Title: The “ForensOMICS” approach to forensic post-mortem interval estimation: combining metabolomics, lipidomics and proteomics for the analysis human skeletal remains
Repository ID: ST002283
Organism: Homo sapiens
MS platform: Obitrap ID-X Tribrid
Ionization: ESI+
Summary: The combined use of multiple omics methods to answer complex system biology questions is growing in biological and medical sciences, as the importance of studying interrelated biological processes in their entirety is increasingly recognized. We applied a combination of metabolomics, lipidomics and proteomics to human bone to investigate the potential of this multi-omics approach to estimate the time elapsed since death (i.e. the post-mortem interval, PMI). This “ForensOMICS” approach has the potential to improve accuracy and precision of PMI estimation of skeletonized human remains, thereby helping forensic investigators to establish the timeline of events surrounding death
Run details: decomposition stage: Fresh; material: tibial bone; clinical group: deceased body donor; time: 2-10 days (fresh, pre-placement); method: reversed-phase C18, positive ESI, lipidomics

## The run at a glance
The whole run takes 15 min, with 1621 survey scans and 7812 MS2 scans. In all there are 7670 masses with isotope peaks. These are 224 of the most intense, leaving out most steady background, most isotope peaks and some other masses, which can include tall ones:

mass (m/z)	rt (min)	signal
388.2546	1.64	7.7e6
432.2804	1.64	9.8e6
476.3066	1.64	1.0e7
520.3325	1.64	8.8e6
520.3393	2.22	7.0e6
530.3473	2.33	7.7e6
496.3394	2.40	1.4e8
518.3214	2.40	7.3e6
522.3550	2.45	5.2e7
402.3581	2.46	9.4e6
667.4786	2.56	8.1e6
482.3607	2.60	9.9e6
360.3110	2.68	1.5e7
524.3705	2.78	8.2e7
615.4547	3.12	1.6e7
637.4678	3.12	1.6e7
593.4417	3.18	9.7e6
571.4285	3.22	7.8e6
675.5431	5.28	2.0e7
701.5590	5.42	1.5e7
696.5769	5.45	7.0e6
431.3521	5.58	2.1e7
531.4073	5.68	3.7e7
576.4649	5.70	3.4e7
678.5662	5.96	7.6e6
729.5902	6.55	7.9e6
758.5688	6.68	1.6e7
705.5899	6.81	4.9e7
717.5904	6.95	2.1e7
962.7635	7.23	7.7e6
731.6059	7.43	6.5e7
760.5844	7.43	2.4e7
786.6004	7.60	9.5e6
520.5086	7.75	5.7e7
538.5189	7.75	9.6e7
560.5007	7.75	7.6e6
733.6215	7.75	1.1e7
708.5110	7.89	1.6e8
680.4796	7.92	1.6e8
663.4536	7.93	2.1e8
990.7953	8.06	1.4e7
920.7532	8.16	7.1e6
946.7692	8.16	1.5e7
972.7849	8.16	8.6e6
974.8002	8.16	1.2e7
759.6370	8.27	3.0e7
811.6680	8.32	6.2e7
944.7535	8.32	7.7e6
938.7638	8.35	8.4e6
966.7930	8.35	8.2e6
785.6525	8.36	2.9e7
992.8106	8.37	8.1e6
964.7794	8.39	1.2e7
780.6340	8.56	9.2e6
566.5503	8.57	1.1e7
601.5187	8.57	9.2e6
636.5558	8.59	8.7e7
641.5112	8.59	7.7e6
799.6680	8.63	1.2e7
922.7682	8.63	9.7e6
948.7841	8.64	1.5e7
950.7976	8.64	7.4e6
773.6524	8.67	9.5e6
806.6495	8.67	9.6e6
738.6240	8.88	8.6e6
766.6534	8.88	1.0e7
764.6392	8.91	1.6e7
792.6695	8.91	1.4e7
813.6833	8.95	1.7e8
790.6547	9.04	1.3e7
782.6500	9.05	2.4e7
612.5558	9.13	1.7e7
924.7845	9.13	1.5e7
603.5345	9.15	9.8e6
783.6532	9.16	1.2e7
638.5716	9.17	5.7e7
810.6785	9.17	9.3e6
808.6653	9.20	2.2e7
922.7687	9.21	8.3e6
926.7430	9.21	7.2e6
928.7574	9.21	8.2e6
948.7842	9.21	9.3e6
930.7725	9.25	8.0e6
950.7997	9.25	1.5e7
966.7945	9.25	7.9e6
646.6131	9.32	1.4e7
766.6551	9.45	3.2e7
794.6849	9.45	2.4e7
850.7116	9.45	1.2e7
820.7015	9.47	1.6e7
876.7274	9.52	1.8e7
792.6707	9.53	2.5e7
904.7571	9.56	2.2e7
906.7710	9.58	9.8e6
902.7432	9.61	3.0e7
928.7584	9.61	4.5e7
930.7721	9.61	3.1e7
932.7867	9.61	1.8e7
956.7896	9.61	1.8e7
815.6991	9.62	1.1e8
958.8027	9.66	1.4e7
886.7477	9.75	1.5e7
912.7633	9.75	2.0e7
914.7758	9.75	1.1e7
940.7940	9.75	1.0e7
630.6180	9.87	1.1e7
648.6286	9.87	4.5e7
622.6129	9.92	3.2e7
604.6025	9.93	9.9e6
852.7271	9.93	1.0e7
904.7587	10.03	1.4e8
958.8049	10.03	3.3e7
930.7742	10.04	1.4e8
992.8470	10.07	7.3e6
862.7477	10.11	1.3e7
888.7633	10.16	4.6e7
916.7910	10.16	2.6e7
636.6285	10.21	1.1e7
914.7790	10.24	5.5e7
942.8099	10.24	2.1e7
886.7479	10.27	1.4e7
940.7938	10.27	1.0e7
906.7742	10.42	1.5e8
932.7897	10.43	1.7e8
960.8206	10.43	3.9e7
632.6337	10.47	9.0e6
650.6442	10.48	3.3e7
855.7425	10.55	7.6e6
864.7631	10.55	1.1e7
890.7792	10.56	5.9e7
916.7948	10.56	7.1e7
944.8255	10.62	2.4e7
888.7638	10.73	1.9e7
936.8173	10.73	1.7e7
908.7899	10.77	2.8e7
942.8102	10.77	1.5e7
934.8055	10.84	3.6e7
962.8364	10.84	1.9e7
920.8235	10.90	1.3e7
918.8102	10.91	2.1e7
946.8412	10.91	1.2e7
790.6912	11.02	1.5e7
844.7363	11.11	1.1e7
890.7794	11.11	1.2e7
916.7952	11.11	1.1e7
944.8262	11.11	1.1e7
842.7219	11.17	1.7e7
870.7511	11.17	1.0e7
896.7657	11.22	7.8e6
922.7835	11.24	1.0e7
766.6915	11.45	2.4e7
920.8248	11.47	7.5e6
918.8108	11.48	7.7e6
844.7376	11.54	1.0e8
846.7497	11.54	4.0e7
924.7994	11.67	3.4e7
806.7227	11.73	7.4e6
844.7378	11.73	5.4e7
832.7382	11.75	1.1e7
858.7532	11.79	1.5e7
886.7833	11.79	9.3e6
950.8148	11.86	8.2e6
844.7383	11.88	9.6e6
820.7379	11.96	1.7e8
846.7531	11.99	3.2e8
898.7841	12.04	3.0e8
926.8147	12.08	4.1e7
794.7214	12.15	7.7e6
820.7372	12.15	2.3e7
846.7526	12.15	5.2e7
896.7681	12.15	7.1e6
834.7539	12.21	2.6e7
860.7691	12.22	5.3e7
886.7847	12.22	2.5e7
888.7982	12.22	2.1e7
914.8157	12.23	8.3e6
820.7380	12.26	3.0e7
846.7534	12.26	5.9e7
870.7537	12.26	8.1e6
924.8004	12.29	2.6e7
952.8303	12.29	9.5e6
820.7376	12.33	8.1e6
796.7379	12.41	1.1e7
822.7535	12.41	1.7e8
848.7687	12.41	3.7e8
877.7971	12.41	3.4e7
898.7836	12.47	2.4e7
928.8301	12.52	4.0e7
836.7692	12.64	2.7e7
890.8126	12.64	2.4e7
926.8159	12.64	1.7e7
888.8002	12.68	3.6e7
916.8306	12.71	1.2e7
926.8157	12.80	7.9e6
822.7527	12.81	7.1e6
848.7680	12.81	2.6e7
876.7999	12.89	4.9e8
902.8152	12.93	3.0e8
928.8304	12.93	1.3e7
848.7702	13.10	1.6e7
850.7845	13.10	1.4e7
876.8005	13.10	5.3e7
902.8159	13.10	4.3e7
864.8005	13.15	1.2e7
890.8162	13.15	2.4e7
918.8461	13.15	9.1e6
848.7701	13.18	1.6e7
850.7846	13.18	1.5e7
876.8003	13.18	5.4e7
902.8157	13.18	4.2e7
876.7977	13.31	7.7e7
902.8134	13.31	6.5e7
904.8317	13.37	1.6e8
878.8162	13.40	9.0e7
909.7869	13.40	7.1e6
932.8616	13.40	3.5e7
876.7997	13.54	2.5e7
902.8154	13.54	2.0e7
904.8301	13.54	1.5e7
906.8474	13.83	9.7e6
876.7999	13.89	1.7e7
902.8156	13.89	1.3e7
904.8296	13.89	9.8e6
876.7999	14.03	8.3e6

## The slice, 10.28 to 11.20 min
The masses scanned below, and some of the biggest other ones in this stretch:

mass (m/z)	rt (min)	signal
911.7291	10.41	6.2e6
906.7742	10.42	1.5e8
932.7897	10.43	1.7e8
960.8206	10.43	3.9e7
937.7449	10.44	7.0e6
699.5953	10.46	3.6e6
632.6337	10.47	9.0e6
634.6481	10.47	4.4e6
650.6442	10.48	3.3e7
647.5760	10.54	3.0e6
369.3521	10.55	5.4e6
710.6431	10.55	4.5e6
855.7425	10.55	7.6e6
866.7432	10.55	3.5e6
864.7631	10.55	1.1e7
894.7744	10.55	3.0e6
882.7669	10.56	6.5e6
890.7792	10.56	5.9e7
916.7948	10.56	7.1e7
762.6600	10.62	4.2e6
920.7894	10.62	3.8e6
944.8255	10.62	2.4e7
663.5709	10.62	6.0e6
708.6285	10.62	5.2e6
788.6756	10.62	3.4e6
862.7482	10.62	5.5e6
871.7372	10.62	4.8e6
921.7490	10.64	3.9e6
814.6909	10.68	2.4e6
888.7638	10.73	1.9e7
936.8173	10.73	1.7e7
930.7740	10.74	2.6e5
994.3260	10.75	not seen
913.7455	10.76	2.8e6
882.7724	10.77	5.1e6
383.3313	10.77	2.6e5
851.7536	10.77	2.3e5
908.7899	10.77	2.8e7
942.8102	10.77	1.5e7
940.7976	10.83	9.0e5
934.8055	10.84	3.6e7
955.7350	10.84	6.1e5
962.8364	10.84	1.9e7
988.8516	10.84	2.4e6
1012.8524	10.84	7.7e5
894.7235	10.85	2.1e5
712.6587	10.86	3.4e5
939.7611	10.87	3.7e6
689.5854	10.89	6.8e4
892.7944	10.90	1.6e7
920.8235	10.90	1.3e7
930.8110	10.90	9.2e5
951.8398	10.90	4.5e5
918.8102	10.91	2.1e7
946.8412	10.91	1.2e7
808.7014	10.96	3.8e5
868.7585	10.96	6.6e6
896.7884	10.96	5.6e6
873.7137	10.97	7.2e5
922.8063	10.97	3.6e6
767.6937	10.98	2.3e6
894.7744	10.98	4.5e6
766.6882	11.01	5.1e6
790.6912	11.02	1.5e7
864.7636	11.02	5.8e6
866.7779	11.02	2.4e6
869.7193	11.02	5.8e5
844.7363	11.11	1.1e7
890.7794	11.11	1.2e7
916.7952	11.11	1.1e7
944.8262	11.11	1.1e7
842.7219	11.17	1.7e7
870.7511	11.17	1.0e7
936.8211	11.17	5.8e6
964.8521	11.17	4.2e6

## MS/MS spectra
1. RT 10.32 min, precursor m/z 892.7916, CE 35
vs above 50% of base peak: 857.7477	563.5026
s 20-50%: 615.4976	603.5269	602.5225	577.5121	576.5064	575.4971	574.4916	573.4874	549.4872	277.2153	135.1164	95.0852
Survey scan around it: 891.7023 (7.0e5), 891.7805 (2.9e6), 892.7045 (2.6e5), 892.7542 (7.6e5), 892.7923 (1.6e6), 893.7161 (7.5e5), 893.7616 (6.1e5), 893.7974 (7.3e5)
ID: Peaks explained: 563.5026 C36H67O4+, 549.4872 C35H65O4+, 277.2153 C18H29O2+, 135.1164 C10H15+, 95.0852 C7H11+. Ion C55H106NO7+, likely [M+NH4]+ of C55H102O7; structure open.

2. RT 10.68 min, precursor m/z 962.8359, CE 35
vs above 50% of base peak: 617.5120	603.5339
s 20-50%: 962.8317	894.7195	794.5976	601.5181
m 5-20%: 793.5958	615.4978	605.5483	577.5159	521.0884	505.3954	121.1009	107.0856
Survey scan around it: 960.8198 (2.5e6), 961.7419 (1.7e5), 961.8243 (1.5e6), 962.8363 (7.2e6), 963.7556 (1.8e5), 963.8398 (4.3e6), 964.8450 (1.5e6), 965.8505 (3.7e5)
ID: Ion formula probably C59H112NO8+.

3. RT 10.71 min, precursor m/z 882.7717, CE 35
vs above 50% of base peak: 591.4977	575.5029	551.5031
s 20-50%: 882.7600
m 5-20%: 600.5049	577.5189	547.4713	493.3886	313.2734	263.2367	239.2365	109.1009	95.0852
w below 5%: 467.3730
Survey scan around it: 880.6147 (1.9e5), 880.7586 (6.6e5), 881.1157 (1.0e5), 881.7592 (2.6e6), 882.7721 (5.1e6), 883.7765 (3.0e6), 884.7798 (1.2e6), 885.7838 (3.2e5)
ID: Ion formula probably C53H104NO8+.

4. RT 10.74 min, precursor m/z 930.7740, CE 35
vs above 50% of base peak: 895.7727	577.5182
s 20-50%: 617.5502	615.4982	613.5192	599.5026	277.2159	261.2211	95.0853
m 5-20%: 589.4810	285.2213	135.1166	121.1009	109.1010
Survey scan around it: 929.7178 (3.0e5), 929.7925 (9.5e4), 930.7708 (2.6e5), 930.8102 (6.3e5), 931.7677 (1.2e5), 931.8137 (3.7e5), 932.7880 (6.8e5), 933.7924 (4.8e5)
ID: Ion formula probably C55H105NNaO8+. Another ion of the same compound would help confirm this. (p = 0.75) The spectrum may be mixed.

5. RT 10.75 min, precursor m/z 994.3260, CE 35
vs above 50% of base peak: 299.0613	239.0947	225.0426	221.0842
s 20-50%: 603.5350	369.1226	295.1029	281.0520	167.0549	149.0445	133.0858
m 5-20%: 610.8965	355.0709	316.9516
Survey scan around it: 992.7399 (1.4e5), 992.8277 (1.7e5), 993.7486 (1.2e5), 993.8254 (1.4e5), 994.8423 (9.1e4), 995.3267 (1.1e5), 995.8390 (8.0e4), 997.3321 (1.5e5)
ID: Small ions: 133.0858 C6H13O3+. Possible markers: 133.0858 (polyethylene glycol unit).

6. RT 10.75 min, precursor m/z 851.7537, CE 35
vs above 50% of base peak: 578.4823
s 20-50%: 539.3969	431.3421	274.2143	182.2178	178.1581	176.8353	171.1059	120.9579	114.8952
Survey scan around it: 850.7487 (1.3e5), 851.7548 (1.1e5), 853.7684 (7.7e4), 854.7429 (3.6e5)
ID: Ion formula probably C52H100NO7+. The selected precursor is its M+1 isotope peak.

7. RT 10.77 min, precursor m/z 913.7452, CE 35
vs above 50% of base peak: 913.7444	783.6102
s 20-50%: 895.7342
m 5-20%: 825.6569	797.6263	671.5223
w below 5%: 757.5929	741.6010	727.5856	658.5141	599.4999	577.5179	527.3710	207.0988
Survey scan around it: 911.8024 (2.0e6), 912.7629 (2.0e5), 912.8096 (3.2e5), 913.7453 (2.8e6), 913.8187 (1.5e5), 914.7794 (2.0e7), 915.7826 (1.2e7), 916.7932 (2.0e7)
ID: Mass differences fit H2O to 895.7342. Assigned ions: 895.7342 C55H100NaO7+, 825.6569 C50H90NaO7+, 783.6102 C47H84NaO7+. Ion formula probably C55H102NaO8+.

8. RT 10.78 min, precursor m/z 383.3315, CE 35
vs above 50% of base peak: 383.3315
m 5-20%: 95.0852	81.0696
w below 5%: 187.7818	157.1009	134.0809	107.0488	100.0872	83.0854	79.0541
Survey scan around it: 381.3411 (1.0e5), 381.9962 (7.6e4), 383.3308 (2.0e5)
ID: Ion C27H43O+, likely [M+H]+ of C27H42O; structure open. (p = 0.82). Likely class: Steroids and steroid derivatives.
Ranked candidates for C27H42O [M+H]+:
  3,5-cholestadien-7-one, CC(C)CCCC(C)C1CCC2C3C(=O)C=C4C=CCCC4(C)C3CCC12C 0.16
  CC(C)CCCC(C)C1CCC2C3=CC(=O)C45CC4CCC5(C)C3CCC21C 0.08
  CC(C)CCCC(C)C1CCC2C3=CC=C4CC(=O)CCC4(C)C3CCC21C 0.07
  CC(C)CCCC(C)C1CCC2C3=CC(=O)C4CC=CCC4(C)C3CCC21C 0.05
  CC(C)CCCC(C)C1CCC2C3C(C=O)=C4C=CCCC4(C)C3CCC12C 0.04
  none of these 0.60

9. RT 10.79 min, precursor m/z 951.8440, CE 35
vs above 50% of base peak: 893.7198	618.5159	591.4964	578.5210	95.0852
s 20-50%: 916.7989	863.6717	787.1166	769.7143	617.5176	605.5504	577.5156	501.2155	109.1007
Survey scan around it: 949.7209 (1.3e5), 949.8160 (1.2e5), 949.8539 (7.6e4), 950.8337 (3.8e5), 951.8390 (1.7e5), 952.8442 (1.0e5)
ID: Small ions: 109.1007 C8H13+, 95.0852 C7H11+.

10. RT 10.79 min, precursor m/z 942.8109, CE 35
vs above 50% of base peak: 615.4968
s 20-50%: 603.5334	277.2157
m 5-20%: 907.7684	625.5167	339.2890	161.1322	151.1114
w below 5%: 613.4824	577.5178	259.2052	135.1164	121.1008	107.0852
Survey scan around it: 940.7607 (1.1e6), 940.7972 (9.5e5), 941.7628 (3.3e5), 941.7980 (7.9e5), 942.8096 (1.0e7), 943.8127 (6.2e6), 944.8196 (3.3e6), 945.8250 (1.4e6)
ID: Assigned product ions: 615.4968 C39H67O5+, 603.5334 C39H71O4+, 277.2157 C18H29O2+, 151.1114 C10H15O+. Ion formula probably C59H108NO7+.

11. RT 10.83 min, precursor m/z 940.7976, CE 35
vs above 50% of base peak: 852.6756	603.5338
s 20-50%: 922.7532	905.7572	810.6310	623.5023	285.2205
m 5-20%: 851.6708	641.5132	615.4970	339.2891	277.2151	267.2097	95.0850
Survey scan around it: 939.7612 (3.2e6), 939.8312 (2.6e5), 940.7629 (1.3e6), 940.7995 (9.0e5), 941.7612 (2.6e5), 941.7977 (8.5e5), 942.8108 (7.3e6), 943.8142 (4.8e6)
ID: Ion formula probably C59H106NO7+. The spectrum may be mixed.

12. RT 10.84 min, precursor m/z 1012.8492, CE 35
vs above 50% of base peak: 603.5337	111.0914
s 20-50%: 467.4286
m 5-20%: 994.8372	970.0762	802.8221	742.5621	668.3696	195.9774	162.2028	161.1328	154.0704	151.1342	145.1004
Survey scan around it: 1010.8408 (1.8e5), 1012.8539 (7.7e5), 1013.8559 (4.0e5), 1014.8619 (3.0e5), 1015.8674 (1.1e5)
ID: Mass differences fit H2O to 994.8372. Small ions: 145.1004 C11H13+, 111.0914 C6H11N2+.

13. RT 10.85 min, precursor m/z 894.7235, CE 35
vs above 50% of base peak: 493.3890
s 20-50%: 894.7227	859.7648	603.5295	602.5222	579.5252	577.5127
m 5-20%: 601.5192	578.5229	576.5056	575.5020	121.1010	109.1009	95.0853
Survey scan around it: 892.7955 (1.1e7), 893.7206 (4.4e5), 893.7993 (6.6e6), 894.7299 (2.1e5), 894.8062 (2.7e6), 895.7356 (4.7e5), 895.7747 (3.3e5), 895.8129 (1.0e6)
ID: Small ions: 121.1010 C9H13+, 109.1009 C8H13+, 95.0853 C7H11+. The spectrum may be mixed.

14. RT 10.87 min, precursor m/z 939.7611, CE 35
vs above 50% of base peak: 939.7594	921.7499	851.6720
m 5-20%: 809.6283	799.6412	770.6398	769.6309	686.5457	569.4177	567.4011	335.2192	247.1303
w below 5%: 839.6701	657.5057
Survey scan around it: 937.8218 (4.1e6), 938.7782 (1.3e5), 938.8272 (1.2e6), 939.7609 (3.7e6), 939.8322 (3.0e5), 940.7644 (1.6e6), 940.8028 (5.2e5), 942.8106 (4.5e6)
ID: Mass differences fit H2O to 921.7499. Ion formula probably C57H104NaO8+.

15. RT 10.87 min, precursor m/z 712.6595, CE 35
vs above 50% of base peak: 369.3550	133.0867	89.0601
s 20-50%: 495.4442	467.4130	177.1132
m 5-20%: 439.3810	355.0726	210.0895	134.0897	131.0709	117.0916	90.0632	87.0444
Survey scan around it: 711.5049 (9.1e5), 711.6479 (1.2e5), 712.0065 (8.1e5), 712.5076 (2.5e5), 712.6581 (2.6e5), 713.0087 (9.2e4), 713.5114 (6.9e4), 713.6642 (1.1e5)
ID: Small ions: 87.0444 C4H7O2+. The spectrum may be mixed.

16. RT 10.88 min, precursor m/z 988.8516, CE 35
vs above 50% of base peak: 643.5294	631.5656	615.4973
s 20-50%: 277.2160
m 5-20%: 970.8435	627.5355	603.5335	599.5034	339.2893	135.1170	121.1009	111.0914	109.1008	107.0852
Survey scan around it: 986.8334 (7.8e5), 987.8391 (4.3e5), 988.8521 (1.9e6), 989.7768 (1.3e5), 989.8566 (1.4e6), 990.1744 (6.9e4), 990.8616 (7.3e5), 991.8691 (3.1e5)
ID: Ion formula probably C61H114NO8+.

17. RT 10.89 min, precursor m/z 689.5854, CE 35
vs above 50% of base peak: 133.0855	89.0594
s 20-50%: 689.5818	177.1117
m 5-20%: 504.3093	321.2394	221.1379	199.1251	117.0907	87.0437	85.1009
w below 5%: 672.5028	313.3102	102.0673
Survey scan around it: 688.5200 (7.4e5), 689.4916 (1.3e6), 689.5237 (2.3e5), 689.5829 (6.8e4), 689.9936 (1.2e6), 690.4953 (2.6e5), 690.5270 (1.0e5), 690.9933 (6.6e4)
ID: Small ions: 133.0855 C6H13O3+, 117.0907 C6H13O2+, 89.0594 C4H9O2+, 87.0437 C4H7O2+, 85.1009 C6H13+. Possible markers: 133.0855 (polyethylene glycol unit), 89.0594 (polyethylene glycol unit). The spectrum may be mixed.

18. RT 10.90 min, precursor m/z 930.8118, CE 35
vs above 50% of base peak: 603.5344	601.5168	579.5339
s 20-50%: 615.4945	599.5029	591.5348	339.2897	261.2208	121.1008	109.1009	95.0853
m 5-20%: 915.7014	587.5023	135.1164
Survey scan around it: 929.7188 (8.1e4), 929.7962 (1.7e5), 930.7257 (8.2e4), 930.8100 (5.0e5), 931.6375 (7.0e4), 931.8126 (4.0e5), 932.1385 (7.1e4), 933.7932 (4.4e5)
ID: Ion formula probably C58H108NO7+.

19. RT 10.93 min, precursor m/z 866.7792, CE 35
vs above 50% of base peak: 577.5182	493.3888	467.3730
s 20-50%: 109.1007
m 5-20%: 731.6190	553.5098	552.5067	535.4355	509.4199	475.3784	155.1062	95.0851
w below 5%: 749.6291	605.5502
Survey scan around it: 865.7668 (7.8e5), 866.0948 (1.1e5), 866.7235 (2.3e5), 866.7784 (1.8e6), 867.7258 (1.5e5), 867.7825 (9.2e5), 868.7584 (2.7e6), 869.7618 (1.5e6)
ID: Ion formula probably C53H104NO7+. (p = 0.55)

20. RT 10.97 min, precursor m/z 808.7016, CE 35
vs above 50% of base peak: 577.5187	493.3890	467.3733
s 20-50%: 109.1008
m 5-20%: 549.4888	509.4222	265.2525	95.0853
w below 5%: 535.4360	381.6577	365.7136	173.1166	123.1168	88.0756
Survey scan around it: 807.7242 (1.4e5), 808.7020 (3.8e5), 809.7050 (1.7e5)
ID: Ion formula probably C49H94NO7+.

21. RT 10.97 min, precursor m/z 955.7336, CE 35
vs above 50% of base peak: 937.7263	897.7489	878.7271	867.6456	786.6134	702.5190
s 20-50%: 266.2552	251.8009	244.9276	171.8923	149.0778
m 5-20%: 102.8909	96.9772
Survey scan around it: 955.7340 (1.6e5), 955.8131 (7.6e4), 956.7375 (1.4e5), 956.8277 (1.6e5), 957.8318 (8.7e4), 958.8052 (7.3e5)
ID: Appears at about the same time as scan 14, and together they fit one molecule, C57H104O8, as [M+Na]+ there and [M+K]+ here. So this ion is probably C57H104KO8+.

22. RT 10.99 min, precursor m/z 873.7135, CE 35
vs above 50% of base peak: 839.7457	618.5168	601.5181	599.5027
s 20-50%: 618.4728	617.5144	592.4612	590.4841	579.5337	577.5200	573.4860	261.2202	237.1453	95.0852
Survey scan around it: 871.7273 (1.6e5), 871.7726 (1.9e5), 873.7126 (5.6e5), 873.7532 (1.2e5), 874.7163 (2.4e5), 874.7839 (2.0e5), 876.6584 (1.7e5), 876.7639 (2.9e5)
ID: Small ions: 95.0852 C7H11+.

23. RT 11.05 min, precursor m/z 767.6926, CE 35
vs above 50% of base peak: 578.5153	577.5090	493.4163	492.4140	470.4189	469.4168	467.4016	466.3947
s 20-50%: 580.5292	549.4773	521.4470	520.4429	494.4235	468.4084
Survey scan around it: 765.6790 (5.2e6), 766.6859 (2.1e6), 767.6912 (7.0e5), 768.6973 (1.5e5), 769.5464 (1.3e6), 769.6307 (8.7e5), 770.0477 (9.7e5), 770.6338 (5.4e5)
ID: Unassigned.

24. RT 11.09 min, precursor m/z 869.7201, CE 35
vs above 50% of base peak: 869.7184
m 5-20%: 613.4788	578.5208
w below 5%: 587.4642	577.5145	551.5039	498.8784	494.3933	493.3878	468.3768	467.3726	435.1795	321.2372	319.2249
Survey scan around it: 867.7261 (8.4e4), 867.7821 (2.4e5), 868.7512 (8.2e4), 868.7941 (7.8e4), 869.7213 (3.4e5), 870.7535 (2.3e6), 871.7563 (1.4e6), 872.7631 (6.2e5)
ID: Ion formula probably C53H98NaO7+.

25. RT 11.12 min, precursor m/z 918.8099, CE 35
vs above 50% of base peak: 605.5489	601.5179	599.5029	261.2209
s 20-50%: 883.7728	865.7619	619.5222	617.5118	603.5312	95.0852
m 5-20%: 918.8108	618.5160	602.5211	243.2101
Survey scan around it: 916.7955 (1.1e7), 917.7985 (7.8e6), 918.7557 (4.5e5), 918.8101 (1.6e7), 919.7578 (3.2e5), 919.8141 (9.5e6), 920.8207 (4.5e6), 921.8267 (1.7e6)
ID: Mass differences fit H2O + NH3 to 883.7728. Ion formula probably C57H108NO7+.

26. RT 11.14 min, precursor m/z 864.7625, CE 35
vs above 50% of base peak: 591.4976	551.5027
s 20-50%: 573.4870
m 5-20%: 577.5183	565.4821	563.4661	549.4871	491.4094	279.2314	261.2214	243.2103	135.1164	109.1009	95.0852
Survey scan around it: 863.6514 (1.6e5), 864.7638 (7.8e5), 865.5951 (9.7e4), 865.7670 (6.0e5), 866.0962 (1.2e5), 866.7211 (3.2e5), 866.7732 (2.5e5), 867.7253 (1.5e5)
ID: Fragment formulas: 591.4976 C37H67O5+, 577.5183 C37H69O4+, 551.5027 C35H67O4+, 549.4871 C35H65O4+, 279.2314 C18H31O2+, 95.0852 C7H11+. Ion formula probably C53H102NO7+.

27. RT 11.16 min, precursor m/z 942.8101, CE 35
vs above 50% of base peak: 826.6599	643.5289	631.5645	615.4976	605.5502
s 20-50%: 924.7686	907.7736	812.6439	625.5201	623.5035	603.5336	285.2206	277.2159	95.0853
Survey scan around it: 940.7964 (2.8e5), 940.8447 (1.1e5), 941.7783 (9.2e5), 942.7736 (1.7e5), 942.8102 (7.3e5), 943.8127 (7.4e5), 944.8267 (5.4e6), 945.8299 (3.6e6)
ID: Mass differences fit H2O + NH3 to 907.7736. Ion formula probably C59H108NO7+.

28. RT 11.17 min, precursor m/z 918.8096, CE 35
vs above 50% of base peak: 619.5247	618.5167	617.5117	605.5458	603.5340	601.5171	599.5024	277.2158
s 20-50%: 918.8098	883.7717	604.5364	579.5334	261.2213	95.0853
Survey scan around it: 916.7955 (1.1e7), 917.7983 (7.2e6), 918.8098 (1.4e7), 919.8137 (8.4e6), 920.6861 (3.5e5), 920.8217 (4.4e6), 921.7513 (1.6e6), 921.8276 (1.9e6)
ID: Mass differences fit H2O + NH3 to 883.7717. The ion is C57H108NO7+. (p = 0.90)

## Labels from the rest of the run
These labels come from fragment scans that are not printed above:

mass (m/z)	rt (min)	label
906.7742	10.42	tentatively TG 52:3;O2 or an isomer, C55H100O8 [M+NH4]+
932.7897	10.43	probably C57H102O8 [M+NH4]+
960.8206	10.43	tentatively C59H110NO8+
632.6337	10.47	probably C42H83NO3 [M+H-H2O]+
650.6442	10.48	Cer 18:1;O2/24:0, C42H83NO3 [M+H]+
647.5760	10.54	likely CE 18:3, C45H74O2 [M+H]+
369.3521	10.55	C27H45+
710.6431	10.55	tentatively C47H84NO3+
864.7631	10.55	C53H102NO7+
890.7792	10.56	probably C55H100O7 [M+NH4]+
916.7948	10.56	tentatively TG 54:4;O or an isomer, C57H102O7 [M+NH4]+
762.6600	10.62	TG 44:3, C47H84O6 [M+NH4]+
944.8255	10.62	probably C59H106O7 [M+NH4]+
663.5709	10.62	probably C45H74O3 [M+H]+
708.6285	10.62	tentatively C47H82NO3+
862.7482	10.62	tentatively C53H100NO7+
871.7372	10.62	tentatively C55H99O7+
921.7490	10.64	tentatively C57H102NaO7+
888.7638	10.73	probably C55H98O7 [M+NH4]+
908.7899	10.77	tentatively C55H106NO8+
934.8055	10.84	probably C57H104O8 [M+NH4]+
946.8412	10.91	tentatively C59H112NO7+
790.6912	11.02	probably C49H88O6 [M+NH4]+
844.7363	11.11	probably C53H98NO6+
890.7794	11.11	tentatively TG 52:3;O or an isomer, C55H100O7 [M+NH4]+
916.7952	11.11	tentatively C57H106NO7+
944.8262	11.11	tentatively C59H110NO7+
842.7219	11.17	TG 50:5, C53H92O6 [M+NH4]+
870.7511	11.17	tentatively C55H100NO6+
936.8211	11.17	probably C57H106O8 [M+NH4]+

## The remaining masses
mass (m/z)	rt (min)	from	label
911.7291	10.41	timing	probably [M+Na]+ of the molecule that gives 906.7742 (tentatively TG 52:3;O2 or an isomer)
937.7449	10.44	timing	probably [M+Na]+ of the molecule that gives 932.7897 (C57H102O8)
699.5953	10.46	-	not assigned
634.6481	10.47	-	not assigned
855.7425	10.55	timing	probably [M+H-H2O]+ of the molecule that gives 890.7792 (C55H100O7)
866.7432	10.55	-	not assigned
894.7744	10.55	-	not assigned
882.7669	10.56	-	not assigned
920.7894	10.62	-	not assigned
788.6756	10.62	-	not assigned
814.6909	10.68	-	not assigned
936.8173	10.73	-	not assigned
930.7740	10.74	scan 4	tentatively C55H105NNaO8+ (the spectrum may be mixed)
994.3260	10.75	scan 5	not assigned
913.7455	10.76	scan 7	tentatively C55H102NaO8+
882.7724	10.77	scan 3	tentatively C53H104NO8+
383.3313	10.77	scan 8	probably C27H42O [M+H]+
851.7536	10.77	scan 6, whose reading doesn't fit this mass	not assigned
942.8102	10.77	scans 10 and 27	tentatively C59H108NO7+
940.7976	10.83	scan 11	tentatively C59H106NO7+ (the spectrum may be mixed)
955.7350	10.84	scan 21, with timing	probably [M+K]+ of the molecule that gives 934.8055 (C57H104O8)
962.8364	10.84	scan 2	tentatively C59H112NO8+
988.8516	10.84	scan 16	tentatively C61H114NO8+
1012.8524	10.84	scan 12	not assigned
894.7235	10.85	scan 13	not assigned
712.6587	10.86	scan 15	not assigned
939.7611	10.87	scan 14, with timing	probably [M+Na]+ of the molecule that gives 934.8055 (C57H104O8)
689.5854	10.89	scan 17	not assigned
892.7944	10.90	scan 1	probably C55H102O7 [M+NH4]+
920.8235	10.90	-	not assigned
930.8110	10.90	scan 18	tentatively C58H108NO7+
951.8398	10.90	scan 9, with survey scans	probably an isotope peak of 950.8352
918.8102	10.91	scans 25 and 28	tentatively C57H108NO7+
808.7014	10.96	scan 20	tentatively C49H94NO7+
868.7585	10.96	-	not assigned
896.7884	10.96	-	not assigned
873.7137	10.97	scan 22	not assigned
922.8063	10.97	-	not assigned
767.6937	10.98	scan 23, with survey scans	probably an isotope peak of 766.6882
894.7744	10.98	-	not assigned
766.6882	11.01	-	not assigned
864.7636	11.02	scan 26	tentatively C53H102NO7+
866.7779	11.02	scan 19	tentatively C53H104NO7+
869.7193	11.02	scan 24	tentatively C53H98NaO7+
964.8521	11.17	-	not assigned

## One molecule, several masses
- At 10.42 min, 2 masses probably come from one molecule, tentatively TG 52:3;O2 or an isomer (C55H100O8): 906.7742 [M+NH4]+ and 911.7291 [M+Na]+.
- At 10.43 min, 2 masses probably come from one molecule, C57H102O8: 932.7897 [M+NH4]+ and 937.7449 [M+Na]+.
- At 10.56 min, 2 masses probably come from one molecule, C55H100O7: 890.7792 [M+NH4]+ and 855.7425 [M+H-H2O]+.
- At 10.84 min, 3 masses probably come from one molecule, C57H104O8: 934.8055 [M+NH4]+, 939.7611 [M+Na]+ and 955.7350 [M+K]+.